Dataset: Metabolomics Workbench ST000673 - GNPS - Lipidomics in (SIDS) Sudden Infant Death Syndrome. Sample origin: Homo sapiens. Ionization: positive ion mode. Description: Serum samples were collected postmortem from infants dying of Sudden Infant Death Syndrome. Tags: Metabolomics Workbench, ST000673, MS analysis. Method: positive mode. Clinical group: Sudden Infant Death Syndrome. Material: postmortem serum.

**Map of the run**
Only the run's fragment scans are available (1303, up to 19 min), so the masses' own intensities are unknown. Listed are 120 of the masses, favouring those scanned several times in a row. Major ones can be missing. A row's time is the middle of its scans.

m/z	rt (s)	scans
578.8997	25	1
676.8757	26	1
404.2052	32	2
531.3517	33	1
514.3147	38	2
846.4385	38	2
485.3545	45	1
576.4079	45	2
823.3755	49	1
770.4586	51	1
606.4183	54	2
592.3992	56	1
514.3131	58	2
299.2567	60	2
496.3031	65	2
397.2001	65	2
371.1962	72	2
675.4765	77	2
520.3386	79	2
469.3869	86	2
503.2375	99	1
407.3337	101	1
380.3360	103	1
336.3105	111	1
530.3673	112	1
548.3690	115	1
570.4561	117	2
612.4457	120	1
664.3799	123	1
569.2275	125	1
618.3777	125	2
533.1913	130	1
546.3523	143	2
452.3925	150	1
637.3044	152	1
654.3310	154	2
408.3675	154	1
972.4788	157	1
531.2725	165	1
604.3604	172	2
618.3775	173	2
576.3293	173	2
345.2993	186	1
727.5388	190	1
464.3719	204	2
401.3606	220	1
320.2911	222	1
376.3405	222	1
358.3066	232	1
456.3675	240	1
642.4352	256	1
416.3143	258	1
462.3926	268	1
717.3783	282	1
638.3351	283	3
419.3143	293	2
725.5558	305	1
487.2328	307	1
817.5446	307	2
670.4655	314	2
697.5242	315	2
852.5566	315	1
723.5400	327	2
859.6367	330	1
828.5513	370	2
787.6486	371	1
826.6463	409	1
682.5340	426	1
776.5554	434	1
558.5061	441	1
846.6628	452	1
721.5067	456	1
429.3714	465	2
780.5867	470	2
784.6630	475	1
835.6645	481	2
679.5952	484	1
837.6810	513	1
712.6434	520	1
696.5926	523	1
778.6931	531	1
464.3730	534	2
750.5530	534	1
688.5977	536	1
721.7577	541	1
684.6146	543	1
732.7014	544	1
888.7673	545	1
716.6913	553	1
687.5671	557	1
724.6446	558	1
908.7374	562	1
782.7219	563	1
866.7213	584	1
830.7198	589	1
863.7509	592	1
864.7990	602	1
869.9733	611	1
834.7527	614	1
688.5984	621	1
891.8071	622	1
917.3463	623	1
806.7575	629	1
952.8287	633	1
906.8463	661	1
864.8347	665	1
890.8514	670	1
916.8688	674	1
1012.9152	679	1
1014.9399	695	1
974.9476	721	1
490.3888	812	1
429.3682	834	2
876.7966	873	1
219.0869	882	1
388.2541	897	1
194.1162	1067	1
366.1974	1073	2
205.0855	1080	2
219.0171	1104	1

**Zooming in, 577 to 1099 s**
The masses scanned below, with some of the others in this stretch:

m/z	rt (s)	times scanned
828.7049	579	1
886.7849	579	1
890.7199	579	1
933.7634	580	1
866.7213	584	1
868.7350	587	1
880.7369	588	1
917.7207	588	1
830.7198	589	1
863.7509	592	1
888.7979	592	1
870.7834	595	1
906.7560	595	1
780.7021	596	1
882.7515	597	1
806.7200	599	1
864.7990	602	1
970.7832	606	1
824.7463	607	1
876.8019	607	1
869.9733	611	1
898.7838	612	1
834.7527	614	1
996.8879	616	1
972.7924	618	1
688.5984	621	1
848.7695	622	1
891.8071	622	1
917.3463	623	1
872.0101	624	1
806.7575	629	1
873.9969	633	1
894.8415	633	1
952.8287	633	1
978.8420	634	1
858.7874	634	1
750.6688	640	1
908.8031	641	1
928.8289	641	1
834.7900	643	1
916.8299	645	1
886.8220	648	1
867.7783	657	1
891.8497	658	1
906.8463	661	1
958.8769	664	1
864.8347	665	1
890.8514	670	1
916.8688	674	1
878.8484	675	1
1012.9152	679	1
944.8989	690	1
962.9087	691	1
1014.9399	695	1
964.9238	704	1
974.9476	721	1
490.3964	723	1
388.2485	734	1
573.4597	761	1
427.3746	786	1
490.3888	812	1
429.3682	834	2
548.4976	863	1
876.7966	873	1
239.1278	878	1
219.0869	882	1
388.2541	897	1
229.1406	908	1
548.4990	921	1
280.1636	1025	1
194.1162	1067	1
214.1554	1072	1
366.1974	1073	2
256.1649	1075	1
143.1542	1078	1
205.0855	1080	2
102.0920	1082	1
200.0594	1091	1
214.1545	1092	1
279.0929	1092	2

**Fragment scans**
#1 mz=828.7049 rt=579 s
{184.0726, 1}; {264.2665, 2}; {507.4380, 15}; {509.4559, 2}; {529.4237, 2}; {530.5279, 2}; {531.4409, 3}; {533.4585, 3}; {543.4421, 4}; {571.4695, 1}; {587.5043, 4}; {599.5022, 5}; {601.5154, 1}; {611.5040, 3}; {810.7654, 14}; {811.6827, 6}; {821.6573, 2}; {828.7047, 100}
[M+NH4]+ of TG 49:5, C52H90O6 (rule-based lipid annotation).
Assigned peaks:
  507.4380: C32H59O4+
  509.4559: C32H61O4+
  529.4237: C34H57O4+
  530.5279: C36H68NO+
  531.4409: C34H59O4+
  533.4585: C34H61O4+
  543.4421: C35H59O4+
  571.4695: C37H63O4+
  587.5043: C38H67O4+
  599.5022: C39H67O4+
  601.5154: C39H69O4+
  611.5040: C40H67O4+
  811.6827: C52H91O6+ loss of NH3
  828.7047: C52H94NO6+ precursor

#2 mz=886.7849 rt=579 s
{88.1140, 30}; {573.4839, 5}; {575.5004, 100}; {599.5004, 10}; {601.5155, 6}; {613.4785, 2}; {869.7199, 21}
The ion is C56H104NO6+.
Assigned peaks:
  575.5004: C37H67O4+
  599.5004: C39H67O4+
  601.5155: C39H69O4+

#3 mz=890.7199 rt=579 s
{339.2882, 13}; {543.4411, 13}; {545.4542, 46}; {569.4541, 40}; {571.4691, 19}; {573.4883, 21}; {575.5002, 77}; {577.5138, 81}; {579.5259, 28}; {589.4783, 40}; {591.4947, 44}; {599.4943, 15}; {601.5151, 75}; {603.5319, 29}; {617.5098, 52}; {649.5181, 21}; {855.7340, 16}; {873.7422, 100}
Lipid: TG 54:9 (C57H92O6, [M+NH4]+).
Assigned peaks:
  339.2882: C21H39O3+
  543.4411: C35H59O4+
  545.4542: C35H61O4+
  569.4541: C37H61O4+
  571.4691: C37H63O4+
  573.4883: C37H65O4+
  575.5002: C37H67O4+
  591.4947: C37H67O5+
  603.5319: C39H71O4+
  649.5181: C43H69O4+

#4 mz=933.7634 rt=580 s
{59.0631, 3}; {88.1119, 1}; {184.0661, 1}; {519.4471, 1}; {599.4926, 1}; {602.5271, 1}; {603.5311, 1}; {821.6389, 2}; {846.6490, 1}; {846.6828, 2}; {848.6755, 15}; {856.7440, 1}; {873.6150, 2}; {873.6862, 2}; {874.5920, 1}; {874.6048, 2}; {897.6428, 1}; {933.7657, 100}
The ion is C59H101N2O6+. This ion alone may not settle the call.
Assigned peaks:
  88.1119: C5H14N+
  599.4926: C41H63N2O+
  821.6389: C51H85N2O6+
  846.6828: C54H90N2O5+•
  848.6755: C54H90NO6+ loss of C5H11N
  873.6862: C56H91NO6+•
  933.7657: C59H101N2O6+ precursor

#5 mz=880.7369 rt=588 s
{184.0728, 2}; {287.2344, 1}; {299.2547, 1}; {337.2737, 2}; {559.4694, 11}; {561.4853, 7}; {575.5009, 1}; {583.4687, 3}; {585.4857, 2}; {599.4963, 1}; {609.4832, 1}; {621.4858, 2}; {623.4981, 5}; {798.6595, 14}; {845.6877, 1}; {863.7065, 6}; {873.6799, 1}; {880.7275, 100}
Level 4: C56H98NO6+.
Assigned peaks:
  337.2737: C21H37O3+
  559.4694: C36H63O4+
  561.4853: C36H65O4+
  575.5009: C37H67O4+
  583.4687: C38H63O4+
  585.4857: C38H65O4+
  621.4858: C41H65O4+
  798.6595: C50H88NO6+ loss of C6H10

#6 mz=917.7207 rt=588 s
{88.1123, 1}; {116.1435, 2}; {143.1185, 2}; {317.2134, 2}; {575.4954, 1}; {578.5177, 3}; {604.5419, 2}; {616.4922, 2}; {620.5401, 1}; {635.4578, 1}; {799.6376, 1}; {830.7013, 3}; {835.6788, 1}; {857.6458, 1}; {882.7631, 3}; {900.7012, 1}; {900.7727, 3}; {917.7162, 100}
The ion is C57H98NaO7+. This ion alone may not settle the call.

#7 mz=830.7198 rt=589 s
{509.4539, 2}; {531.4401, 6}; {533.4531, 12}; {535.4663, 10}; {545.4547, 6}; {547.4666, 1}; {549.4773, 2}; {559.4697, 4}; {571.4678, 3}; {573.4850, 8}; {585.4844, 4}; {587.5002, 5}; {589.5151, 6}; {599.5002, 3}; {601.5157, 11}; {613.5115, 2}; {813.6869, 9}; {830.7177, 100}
The ion is C52H96NO6+.
Assigned peaks:
  509.4539: C32H61O4+
  531.4401: C34H59O4+
  533.4531: C34H61O4+
  545.4547: C35H61O4+
  549.4773: C34H63NO4+•
  559.4697: C36H63O4+
  573.4850: C37H65O4+
  585.4844: C38H65O4+
  587.5002: C38H67O4+
  599.5002: C39H67O4+
  601.5157: C39H69O4+
  830.7177: C52H96NO6+ precursor

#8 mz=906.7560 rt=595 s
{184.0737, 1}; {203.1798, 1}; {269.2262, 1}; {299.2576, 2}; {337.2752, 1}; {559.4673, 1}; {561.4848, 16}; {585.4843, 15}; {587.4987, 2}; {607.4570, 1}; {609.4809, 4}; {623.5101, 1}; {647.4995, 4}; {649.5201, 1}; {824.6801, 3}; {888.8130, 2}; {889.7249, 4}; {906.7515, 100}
Level 3: TG 55:8 | C58H96O6 | [M+NH4]+.
Assigned peaks:
  203.1798: C15H23+
  269.2262: C20H29+
  299.2576: C18H35O3+
  337.2752: C21H37O3+
  561.4848: C36H65O4+
  585.4843: C38H65O4+
  647.4995: C43H67O4+
  649.5201: C43H69O4+
  824.6801: C52H90NO6+ loss of C6H10
  889.7249: C58H97O6+ loss of NH3
  906.7515: C58H100NO6+ precursor

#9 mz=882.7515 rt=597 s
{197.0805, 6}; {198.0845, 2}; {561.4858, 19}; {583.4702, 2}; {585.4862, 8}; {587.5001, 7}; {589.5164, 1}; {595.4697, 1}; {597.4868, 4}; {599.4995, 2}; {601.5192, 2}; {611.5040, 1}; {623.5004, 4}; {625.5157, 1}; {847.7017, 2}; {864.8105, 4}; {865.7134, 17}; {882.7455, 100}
The ion is best explained as C56H100NO6+.
Assigned peaks:
  197.0805: C10H13O4+
  561.4858: C36H65O4+
  583.4702: C38H63O4+
  585.4862: C38H65O4+
  587.5001: C38H67O4+
  589.5164: C38H69O4+
  595.4697: C39H63O4+
  597.4868: C39H65O4+
  601.5192: C39H69O4+
  611.5040: C40H67O4+
  623.5004: C41H67O4+
  625.5157: C41H69O4+
  882.7455: C56H100NO6+ precursor

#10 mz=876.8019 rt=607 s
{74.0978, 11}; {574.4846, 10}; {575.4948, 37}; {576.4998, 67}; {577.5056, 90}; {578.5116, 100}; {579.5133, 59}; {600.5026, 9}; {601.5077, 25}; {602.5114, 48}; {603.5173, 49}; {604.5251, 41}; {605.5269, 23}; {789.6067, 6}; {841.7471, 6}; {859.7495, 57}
Level 4: C55H106NO6+.
Assigned peaks:
  576.4998: C36H66NO4+
  577.5056: C36H67NO4+•
  578.5116: C36H68NO4+

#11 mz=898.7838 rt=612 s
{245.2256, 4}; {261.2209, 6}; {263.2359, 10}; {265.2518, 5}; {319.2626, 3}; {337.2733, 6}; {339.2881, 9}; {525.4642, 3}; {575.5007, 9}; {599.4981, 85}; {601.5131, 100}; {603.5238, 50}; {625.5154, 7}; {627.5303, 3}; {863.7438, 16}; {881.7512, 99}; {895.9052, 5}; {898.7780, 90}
Precursor ion composition C57H104NO6+; no structure assigned.
Assigned peaks:
  261.2209: C18H29O+
  263.2359: C18H31O+
  265.2518: C18H33O+
  337.2733: C21H37O3+
  339.2881: C21H39O3+
  575.5007: C37H67O4+
  603.5238: C38H69NO4+•
  625.5154: C41H69O4+
  863.7438: C57H99O5+ loss of H2O + NH3
  898.7780: C57H104NO6+ precursor

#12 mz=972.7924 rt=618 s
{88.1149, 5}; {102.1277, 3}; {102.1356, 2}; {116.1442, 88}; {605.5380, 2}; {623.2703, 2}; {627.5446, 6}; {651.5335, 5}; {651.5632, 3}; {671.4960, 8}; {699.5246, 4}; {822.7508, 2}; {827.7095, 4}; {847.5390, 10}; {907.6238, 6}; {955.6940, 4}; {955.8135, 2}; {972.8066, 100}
The ion is C63H106NO6+.
Assigned peaks:
  651.5335: C43H71O4+
  972.8066: C63H106NO6+ precursor

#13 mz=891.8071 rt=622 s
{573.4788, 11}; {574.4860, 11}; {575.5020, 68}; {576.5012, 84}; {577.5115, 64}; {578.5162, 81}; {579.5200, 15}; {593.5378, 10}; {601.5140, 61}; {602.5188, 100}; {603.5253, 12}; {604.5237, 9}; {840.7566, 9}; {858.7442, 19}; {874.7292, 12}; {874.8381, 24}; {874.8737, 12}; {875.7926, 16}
The ion is C55H107N2O6+. This ion alone may not settle the call.
Assigned peaks:
  576.5012: C36H66NO4+
  577.5115: C32H69N2O6+
  578.5162: C36H68NO4+
  601.5140: C34H69N2O6+
  603.5253: C38H69NO4+•
  875.7926: C55H105NO6+•

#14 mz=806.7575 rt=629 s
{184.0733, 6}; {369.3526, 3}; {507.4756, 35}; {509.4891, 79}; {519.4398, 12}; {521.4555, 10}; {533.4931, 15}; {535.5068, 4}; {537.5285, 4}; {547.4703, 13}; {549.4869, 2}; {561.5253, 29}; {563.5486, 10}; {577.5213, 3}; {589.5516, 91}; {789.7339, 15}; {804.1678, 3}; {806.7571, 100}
The ion is C51H100NO5+. This scan alone may not settle the call.

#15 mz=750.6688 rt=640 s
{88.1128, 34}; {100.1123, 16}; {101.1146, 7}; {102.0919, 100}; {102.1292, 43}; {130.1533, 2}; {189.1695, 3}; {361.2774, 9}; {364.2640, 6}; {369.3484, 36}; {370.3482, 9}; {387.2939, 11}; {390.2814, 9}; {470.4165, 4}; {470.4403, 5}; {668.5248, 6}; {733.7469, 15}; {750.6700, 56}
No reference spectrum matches. Formula: undetermined. Low-mass fragments fit 102.0919 C5H12NO+, 100.1123 C6H14N+, 88.1128 C5H14N+.

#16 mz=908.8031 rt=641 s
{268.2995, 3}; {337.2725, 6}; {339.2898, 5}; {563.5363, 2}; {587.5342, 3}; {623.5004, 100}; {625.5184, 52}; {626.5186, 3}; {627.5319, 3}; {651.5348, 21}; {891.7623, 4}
Best ion formula, uncertain: C57H107NNaO5+. This ion alone may not settle the call.
Assigned peaks:
  339.2898: C21H39O3+
  623.5004: C39H68NaO4+
  625.5184: C39H70NaO4+
  651.5348: C41H72NaO4+

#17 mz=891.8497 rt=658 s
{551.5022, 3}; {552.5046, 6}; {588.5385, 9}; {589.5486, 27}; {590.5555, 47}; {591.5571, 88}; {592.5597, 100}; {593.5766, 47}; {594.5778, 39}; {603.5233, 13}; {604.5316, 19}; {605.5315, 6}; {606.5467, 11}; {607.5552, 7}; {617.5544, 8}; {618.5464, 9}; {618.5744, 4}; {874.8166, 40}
Best ion formula, uncertain: C56H111N2O5+. This ion alone may not settle the call.

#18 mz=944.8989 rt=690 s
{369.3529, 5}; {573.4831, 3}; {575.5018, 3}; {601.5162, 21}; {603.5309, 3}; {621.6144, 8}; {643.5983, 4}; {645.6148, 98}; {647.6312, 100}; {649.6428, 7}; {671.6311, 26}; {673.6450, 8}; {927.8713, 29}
Best ion formula, uncertain: C61H118NO5+.
Assigned peaks:
  369.3529: C27H45+
  621.6144: C41H81O3+
  645.6148: C43H81O3+
  647.6312: C43H83O3+
  671.6311: C45H83O3+
  927.8713: C61H115O5+ loss of NH3

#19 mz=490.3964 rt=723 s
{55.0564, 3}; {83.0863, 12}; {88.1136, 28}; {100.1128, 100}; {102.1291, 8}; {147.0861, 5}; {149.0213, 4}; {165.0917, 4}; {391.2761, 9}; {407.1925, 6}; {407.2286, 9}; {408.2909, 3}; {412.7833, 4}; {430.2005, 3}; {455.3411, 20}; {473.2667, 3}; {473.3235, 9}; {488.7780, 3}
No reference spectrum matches. Formula: undetermined. Low-mass fragments fit 100.1128 C6H14N+, 83.0863 C6H11+.

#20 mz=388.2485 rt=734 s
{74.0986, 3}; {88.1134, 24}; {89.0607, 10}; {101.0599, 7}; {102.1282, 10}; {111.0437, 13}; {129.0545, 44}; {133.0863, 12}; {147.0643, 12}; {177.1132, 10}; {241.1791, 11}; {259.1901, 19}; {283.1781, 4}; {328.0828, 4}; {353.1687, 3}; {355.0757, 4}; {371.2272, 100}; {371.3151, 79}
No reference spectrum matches. Formula: undetermined. Low-mass fragments fit 133.0863 C6H13O3+, 102.1282 C6H16N+, 101.0599 C5H9O2+.

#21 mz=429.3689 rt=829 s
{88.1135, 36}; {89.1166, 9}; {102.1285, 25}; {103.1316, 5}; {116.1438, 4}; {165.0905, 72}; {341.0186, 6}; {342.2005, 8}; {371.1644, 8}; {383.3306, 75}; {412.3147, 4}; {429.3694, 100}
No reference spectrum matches. Formula: undetermined. Low-mass fragments fit 116.1438 C7H18N+, 102.1285 C6H16N+.

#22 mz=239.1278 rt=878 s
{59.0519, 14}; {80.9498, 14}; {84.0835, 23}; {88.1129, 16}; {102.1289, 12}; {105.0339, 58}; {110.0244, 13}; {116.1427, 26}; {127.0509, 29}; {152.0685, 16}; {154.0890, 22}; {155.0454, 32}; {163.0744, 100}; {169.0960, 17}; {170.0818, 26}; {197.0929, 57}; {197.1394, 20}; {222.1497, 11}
Best ion formula, uncertain: C13H19O4+.

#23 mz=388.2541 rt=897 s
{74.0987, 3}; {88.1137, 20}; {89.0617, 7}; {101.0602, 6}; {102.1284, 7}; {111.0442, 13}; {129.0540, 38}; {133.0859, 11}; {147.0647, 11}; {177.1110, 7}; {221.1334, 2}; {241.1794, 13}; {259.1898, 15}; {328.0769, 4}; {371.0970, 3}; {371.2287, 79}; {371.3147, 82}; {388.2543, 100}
Best ion formula, uncertain: C16H38NO9+.
Assigned peaks:
  101.0602: C5H9O2+
  111.0442: C6H7O2+
  129.0540: C6H9O3+
  133.0859: C6H13O3+
  147.0647: C6H11O4+
  177.1110: C8H17O4+
  241.1794: C14H25O3+
  259.1898: C14H27O4+
  371.2287: C16H35O9+ loss of NH3
  388.2543: C16H38NO9+ precursor

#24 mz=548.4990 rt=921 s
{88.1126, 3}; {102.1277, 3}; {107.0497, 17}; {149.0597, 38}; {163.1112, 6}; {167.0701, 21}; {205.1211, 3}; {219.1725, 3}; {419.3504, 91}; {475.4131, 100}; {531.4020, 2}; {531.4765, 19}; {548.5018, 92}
[M+NH4]+ of C35H62O3; a weak lead is Irganox 1076, CCCCCCCCCCCCCCCCCCOC(=O)CCc1cc(C(C)(C)C)c(O)c(C(C)(C)C)c1 or something close to it.
Assigned peaks:
  107.0497: C7H7O+
  149.0597: C9H9O2+
  163.1112: C11H15O+
  167.0701: C9H11O3+
  419.3504: C27H47O3+
  475.4131: C31H55O3+ loss of C4H11N
  531.4765: C35H63O3+ loss of NH3
  548.5018: C35H66NO3+ precursor

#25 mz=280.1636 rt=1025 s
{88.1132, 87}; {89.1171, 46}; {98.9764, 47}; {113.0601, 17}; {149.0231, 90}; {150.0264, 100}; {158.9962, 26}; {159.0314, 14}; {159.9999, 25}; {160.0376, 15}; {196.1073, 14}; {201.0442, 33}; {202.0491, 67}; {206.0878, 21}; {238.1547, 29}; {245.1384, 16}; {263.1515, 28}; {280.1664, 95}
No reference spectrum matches. Formula: undetermined. Precursor loses C2H2O to 238.1547. Low-mass fragments fit 113.0601 C6H9O2+.

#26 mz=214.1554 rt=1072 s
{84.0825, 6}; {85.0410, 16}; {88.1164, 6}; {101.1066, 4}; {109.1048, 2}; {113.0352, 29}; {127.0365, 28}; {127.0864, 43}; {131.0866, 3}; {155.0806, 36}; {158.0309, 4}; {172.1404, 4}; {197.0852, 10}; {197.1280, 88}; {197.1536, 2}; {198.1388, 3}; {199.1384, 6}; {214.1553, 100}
Best ion formula, uncertain: C10H20N3O2+. The call may need more than this one scan.
Assigned peaks:
  101.1066: C5H13N2+
  113.0352: C4H5N2O2+
  127.0864: C6H11N2O+ loss of C4H9NO
  155.0806: C7H11N2O2+ loss of C3H9N
  197.1280: C10H17N2O2+ loss of NH3
  214.1553: C10H20N3O2+ precursor

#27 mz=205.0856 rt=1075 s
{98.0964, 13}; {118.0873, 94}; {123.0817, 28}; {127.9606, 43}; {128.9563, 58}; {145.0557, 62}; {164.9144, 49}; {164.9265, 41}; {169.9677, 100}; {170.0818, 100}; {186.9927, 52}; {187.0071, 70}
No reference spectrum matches. Formula: undetermined. Low-mass fragments fit 98.0964 C6H12N+.

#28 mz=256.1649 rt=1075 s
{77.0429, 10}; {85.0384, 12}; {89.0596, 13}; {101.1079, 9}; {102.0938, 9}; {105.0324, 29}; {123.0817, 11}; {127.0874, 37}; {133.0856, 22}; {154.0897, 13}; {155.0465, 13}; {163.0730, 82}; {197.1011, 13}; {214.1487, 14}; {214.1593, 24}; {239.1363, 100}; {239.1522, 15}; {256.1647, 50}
Best ion formula, uncertain: C12H22N3O3+. This scan alone may not settle the call.

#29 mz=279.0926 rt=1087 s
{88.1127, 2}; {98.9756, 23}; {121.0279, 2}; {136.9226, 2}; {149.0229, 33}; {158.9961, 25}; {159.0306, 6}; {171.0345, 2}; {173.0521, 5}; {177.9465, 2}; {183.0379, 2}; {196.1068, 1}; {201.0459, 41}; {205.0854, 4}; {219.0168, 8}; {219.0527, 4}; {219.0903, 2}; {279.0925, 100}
[M+H]+ of C18H15OP: Triphenylphosphine oxide, O=P(c1ccccc1)(c1ccccc1)c1ccccc1, or an isomer much like it.

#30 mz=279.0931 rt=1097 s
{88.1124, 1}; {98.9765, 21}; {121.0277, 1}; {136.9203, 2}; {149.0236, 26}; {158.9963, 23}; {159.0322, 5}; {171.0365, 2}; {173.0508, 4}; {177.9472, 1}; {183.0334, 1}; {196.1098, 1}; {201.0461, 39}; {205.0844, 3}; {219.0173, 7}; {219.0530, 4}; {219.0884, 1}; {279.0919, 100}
[M+H]+ of C18H15OP: Triphenylphosphine oxide, O=P(c1ccccc1)(c1ccccc1)c1ccccc1, or an isomer much like it.

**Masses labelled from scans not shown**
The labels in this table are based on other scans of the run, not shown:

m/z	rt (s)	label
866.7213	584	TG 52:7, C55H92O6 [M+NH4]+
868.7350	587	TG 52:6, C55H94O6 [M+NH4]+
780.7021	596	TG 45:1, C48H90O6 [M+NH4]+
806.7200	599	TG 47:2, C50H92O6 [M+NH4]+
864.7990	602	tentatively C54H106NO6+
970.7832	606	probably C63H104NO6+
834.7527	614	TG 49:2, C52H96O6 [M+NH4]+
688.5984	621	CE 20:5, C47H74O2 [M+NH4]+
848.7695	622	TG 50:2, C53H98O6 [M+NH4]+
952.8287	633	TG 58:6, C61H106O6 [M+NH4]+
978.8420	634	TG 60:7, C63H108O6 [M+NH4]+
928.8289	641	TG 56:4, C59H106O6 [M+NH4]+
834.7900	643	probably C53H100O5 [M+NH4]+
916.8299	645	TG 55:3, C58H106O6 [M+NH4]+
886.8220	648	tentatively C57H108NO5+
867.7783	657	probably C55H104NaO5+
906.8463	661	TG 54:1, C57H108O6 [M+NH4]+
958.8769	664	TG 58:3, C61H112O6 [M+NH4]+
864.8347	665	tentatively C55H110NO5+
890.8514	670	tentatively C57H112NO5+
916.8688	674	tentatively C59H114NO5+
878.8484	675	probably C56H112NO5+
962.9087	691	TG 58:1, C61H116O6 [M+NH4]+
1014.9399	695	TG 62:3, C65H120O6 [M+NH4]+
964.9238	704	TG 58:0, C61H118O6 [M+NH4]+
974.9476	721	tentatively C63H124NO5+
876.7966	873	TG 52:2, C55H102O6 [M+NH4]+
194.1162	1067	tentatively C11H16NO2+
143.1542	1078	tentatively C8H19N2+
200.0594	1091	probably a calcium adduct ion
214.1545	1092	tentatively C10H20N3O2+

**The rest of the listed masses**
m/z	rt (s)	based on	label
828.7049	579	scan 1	TG 49:5, C52H90O6 [M+NH4]+
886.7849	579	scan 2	C56H104NO6+
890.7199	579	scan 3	TG 54:9, C57H92O6 [M+NH4]+
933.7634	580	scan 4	probably C59H101N2O6+
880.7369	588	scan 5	C56H98NO6+
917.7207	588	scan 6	probably C57H98NaO7+
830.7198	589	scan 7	C52H96NO6+
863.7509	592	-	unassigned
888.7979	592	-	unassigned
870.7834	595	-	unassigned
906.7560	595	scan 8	TG 55:8, C58H96O6 [M+NH4]+
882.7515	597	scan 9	C56H100NO6+
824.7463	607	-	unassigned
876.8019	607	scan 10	C55H106NO6+
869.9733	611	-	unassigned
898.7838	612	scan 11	C57H104NO6+
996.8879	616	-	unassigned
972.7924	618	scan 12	C63H106NO6+
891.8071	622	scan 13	probably C55H107N2O6+
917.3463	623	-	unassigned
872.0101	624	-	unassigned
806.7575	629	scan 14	probably C51H100NO5+
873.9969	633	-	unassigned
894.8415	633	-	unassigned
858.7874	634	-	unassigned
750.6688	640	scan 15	unassigned
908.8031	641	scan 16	tentatively C57H107NNaO5+
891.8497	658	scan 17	tentatively C56H111N2O5+
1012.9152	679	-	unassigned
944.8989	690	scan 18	tentatively C61H118NO5+
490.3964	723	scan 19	unassigned
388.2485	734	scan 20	unassigned
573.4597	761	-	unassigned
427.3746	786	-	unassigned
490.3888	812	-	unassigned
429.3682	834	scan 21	unassigned
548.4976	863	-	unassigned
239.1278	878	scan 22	tentatively C13H19O4+
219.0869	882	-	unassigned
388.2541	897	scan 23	tentatively C16H38NO9+
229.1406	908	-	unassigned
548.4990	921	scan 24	tentatively Irganox 1076 or an isomer, C35H62O3 [M+NH4]+, usually a lab contaminant
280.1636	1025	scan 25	unassigned
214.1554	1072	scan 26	tentatively C10H20N3O2+
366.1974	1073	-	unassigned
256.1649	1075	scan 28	tentatively C12H22N3O3+
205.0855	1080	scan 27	unassigned
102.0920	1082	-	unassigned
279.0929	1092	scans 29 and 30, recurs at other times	likely Triphenylphosphine oxide or an isomer, C18H15OP [M+H]+, usually a lab contaminant (perhaps background, or a peak's tail)